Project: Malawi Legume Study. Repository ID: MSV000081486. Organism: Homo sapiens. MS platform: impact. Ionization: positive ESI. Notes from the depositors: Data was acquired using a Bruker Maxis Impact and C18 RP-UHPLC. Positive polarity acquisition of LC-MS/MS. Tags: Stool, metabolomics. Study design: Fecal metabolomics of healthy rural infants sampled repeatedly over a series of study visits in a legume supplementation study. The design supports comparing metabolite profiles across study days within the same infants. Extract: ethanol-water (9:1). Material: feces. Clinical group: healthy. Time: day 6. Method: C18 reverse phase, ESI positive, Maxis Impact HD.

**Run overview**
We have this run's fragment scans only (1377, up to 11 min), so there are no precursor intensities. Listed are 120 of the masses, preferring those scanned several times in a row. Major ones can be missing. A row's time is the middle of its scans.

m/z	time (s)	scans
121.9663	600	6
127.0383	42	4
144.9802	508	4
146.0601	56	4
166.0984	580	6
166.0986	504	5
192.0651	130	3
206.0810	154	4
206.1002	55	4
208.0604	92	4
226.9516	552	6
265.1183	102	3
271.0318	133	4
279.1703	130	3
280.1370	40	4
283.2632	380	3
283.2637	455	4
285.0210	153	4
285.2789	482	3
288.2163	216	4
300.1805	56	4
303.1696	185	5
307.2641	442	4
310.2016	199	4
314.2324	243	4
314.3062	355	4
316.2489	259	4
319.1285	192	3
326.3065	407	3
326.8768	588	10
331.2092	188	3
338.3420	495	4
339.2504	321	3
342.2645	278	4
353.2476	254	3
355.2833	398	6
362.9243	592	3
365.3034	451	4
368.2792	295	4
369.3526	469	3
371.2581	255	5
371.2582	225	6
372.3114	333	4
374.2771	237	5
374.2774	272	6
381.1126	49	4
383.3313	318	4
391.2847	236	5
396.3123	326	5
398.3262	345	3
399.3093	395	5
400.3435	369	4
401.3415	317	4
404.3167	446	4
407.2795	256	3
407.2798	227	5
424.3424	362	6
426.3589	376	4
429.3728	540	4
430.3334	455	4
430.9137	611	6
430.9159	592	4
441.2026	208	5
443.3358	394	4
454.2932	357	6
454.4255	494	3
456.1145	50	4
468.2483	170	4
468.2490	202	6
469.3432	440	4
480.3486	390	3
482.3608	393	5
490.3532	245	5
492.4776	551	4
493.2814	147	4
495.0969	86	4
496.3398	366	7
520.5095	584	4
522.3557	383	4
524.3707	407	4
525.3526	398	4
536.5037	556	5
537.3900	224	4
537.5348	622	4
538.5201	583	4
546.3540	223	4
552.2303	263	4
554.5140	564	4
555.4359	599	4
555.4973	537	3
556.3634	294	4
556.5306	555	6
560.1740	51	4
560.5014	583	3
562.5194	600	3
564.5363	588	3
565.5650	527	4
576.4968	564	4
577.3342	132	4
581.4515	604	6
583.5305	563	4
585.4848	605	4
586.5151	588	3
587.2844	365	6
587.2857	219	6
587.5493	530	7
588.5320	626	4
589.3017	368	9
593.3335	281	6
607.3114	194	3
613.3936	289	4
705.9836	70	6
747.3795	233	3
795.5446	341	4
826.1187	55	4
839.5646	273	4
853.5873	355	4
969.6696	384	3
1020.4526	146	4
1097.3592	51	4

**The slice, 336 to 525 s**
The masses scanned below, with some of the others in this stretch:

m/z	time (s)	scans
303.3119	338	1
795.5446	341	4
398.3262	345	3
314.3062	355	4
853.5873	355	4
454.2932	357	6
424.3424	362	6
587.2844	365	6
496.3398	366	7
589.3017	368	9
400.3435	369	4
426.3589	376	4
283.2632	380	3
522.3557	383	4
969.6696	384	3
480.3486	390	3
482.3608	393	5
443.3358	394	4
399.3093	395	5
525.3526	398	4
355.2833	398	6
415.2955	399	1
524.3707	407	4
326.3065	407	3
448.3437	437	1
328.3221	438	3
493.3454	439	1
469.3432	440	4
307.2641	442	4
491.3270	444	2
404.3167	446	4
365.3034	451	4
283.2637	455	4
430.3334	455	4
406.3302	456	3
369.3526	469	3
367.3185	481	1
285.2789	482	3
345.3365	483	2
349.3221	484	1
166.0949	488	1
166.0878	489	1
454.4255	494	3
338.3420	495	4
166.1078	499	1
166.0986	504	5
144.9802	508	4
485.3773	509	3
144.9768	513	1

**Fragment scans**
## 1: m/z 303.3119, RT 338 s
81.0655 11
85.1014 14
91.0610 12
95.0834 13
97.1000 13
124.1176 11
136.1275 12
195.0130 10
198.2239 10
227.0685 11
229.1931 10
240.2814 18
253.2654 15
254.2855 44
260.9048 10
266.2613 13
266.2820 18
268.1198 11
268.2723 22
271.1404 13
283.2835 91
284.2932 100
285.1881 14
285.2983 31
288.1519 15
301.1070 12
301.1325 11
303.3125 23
Low-mass fragments fit 85.1014 C6H13+.

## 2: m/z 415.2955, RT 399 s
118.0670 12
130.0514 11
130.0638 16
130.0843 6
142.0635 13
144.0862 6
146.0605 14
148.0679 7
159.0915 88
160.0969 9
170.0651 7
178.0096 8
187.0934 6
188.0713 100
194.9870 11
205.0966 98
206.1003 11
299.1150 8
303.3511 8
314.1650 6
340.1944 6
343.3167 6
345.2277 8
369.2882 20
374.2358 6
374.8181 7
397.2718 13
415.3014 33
[M+H]+ of C25H38N2O3; probably Trp-C14:0, CCCCCCCCCCCCCC(=O)NC(Cc1c[nH]c2ccccc12)C(=O)O or a near isomer. Likely class: Carboxylic acids and derivatives.
Assigned peaks:
- 205.0966 = C11H13N2O2+
- 188.0713 = C11H10NO2+
- 159.0915 = C10H11N2+
- 146.0605 = C9H8NO+
Ranked candidates for C25H38N2O3 [M+H]+:
- 0.34 Trp-C14:0, CCCCCCCCCCCCCC(=O)NC(Cc1c[nH]c2ccccc12)C(=O)O
- 0.06 ethyl (2S)-2-(dodecanoylamino)-3-(1H-indol-3-yl)propanoate, CCCCCCCCCCCC(=O)NC(Cc1c[nH]c2ccccc12)C(=O)OCC
- 0.04 CCCCCCCCCC(=O)NC(Cc1c[nH]c2ccccc12)C(=O)OC(C)(C)C
- 0.56 other

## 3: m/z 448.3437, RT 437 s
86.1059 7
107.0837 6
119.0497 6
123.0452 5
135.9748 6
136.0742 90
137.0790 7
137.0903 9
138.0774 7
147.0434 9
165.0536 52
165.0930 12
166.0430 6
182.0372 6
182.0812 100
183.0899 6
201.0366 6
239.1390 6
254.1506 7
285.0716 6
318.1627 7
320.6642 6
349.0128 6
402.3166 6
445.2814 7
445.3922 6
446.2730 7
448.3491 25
Best ion formula, uncertain: C27H46NO4+. This scan alone may not settle the call.
Assigned peaks:
- 182.0812 = C9H12NO3+
- 165.0536 = C9H9O3+
- 147.0434 = C9H7O2+
- 119.0497 = C8H7O+

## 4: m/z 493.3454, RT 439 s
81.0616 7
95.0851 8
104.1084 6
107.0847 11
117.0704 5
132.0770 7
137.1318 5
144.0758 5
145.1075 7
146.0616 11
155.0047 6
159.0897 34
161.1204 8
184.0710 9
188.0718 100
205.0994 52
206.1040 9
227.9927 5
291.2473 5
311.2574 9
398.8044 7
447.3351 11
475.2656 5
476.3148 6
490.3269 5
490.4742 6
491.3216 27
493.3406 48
Low-mass fragments fit 117.0704 C9H9+, 95.0851 C7H11+.

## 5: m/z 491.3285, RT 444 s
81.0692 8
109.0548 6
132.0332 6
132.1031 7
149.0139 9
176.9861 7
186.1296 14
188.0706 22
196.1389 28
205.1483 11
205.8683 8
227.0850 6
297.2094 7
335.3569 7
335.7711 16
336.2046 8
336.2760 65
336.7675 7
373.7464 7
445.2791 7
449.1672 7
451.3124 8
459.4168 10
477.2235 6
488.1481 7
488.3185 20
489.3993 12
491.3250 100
Best ion formula, uncertain: C31H43N2O3+. This scan alone may not settle the call.

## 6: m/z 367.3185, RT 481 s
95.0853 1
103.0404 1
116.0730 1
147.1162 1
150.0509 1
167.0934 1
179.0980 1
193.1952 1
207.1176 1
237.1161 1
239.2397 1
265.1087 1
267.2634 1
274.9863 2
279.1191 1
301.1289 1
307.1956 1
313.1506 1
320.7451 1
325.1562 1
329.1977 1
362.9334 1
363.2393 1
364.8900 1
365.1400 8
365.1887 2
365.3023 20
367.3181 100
Best ion formula, uncertain: C21H44NaO3+. This scan alone may not settle the call.

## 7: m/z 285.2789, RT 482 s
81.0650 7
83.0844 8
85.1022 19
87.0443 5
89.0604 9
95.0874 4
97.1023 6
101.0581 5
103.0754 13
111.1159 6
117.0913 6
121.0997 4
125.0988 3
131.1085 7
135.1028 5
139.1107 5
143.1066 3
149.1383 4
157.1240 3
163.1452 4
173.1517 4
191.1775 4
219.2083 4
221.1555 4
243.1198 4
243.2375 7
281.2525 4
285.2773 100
Ion formula C18H37O2+; adduct and structure open.

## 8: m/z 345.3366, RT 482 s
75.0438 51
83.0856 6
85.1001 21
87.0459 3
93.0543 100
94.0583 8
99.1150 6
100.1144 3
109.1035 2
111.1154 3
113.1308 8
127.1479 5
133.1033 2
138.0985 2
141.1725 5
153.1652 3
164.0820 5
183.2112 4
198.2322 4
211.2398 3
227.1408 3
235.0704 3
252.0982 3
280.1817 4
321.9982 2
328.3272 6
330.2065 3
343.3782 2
Likely the lipid MG O-18:0 (C21H44O3, [M+H]+). This scan alone may not settle the call.
Assigned peaks:
- 183.2112 = C13H27+ loss of C8H18O3
- 127.1479 = C9H19+
- 93.0543 = C3H9O3+
- 83.0856 = C6H11+
- 75.0438 = C3H7O2+

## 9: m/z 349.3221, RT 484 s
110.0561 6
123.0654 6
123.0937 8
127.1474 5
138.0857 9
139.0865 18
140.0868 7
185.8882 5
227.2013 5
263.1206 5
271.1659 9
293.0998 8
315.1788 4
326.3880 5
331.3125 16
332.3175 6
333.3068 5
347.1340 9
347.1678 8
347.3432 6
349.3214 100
Best ion formula, uncertain: C22H41N2O+. This scan alone may not settle the call.

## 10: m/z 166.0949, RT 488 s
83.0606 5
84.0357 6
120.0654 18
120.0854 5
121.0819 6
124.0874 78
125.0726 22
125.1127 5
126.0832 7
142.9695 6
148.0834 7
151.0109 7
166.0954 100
C6H13N3NaO+; most likely C6H13N3O as [M+Na]+. No structure assigned. This scan alone may not settle the call.
Assigned peaks:
- 166.0954 = C6H13N3NaO+ precursor
- 124.0874 = C6H10N3+
- 83.0606 = C4H7N2+ loss of C2H6NNaO

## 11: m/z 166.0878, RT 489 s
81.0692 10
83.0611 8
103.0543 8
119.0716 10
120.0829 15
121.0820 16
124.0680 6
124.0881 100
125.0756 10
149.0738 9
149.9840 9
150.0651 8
Neutral losses: CH2O2 to 120.0829. Low-mass fragments fit 103.0543 C8H7+.

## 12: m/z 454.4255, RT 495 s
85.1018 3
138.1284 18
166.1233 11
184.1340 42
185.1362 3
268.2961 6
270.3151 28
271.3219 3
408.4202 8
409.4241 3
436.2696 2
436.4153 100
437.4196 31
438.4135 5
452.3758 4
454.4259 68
[M+H]+ of C28H55NO3; a weak lead is 10-(octadecylamino)-10-oxodecanoic acid, CCCCCCCCCCCCCCCCCCNC(=O)CCCCCCCCC(=O)O or something close to it.
Assigned peaks:
- 454.4259 = C28H56NO3+ precursor
- 436.4153 = C28H54NO2+ loss of H2O
- 408.4202 = C27H54NO+ loss of CH2O2
- 270.3151 = C18H40N+ loss of C10H16O3
- 184.1340 = C10H18NO2+
- 166.1233 = C10H16NO+
- 138.1284 = C9H16N+

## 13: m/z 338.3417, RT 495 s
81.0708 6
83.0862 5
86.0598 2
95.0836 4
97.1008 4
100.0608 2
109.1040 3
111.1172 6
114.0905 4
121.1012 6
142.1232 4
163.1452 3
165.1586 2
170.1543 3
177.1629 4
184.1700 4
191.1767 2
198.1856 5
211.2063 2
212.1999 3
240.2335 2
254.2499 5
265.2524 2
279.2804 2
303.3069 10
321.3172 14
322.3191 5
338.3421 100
Ion formula C22H44NO+; adduct and structure open.
Assigned peaks:
- 338.3421 = C22H44NO+ precursor
- 265.2524 = C18H33O+ loss of C4H11N
- 212.1999 = C13H26NO+ loss of C9H18
- 211.2063 = C14H27O+ loss of C8H17N
- 198.1856 = C12H24NO+ loss of C10H20
- 184.1700 = C11H22NO+ loss of C11H22
- 177.1629 = C13H21+
- 170.1543 = C10H20NO+ loss of C12H24
- 142.1232 = C8H16NO+ loss of C14H28
- 121.1012 = C9H13+
- 114.0905 = C6H12NO+
- 111.1172 = C8H15+
- 97.1008 = C7H13+
- 86.0598 = C4H8NO+
- 83.0862 = C6H11+
- 81.0708 = C6H9+

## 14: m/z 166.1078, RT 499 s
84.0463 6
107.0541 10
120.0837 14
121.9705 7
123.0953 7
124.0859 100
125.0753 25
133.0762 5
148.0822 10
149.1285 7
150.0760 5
Low-mass fragments fit 150.0760 C5H12NO4+.

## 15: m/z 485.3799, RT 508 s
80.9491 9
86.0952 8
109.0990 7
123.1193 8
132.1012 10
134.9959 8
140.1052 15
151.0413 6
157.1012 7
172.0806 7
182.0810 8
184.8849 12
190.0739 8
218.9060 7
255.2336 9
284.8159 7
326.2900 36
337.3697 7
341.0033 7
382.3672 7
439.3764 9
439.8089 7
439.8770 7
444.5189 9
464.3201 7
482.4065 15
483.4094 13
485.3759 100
Low-mass fragments fit 157.1012 C12H13+.

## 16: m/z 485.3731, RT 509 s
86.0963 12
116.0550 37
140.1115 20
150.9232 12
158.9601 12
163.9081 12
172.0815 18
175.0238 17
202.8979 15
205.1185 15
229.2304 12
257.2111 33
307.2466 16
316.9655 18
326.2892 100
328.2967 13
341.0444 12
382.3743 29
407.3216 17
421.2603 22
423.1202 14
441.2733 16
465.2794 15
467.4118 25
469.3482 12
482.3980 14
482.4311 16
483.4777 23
Low-mass fragments fit 86.0963 C5H12N+.

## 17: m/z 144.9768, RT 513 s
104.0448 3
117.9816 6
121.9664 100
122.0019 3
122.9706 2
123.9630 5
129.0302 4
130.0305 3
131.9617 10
Likely inorganic or metal-containing ion. This scan alone may not settle the call.

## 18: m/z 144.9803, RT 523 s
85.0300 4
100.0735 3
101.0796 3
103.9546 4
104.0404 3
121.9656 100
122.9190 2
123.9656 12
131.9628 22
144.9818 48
Likely inorganic or metal-containing ion.

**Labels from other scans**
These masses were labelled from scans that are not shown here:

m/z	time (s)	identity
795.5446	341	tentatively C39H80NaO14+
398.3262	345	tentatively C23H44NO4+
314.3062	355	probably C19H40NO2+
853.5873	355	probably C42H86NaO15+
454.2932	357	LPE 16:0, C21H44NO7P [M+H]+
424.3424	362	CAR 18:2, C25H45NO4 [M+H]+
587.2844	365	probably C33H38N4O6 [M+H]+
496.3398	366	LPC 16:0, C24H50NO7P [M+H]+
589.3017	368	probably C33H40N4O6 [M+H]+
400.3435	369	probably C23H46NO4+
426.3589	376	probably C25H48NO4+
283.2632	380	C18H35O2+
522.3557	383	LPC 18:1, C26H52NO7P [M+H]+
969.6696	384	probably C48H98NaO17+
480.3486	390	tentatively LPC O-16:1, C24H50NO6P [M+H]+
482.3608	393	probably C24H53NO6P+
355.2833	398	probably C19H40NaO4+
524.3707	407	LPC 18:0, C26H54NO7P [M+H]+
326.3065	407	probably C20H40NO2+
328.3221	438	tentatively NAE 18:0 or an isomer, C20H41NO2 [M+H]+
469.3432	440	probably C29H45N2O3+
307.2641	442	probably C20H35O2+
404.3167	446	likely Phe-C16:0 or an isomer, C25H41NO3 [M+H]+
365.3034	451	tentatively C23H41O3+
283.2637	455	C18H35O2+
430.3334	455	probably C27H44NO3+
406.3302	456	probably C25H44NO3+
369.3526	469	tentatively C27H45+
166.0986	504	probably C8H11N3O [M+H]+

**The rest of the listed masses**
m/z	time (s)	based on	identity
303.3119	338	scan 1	no label
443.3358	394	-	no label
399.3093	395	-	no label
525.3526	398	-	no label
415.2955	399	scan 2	likely Trp-C14:0 or an isomer, C25H38N2O3 [M+H]+
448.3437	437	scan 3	tentatively C27H46NO4+
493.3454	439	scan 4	no label
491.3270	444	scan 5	tentatively C31H43N2O3+
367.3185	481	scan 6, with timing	probably [M+Na]+ of the molecule that gives 345.3365 (likely MG O-18:0)
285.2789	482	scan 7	probably C18H37O2+
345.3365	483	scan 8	likely MG O-18:0, C21H44O3 [M+H]+
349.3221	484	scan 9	tentatively C22H41N2O+
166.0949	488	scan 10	probably C6H13N3O [M+Na]+
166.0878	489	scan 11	no label
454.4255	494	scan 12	tentatively 10-(octadecylamino)-10-oxodecanoic acid or an isomer, C28H55NO3 [M+H]+, usually a lab contaminant
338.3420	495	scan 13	C22H44NO+
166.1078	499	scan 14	no label
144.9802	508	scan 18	probably an inorganic or metal-containing ion
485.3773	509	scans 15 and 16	no label
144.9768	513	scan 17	probably an inorganic or metal-containing ion

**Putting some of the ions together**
- At 483 s, 2 masses probably come from one molecule, likely MG O-18:0 (C21H44O3): 345.3365 [M+H]+ and 367.3185 [M+Na]+.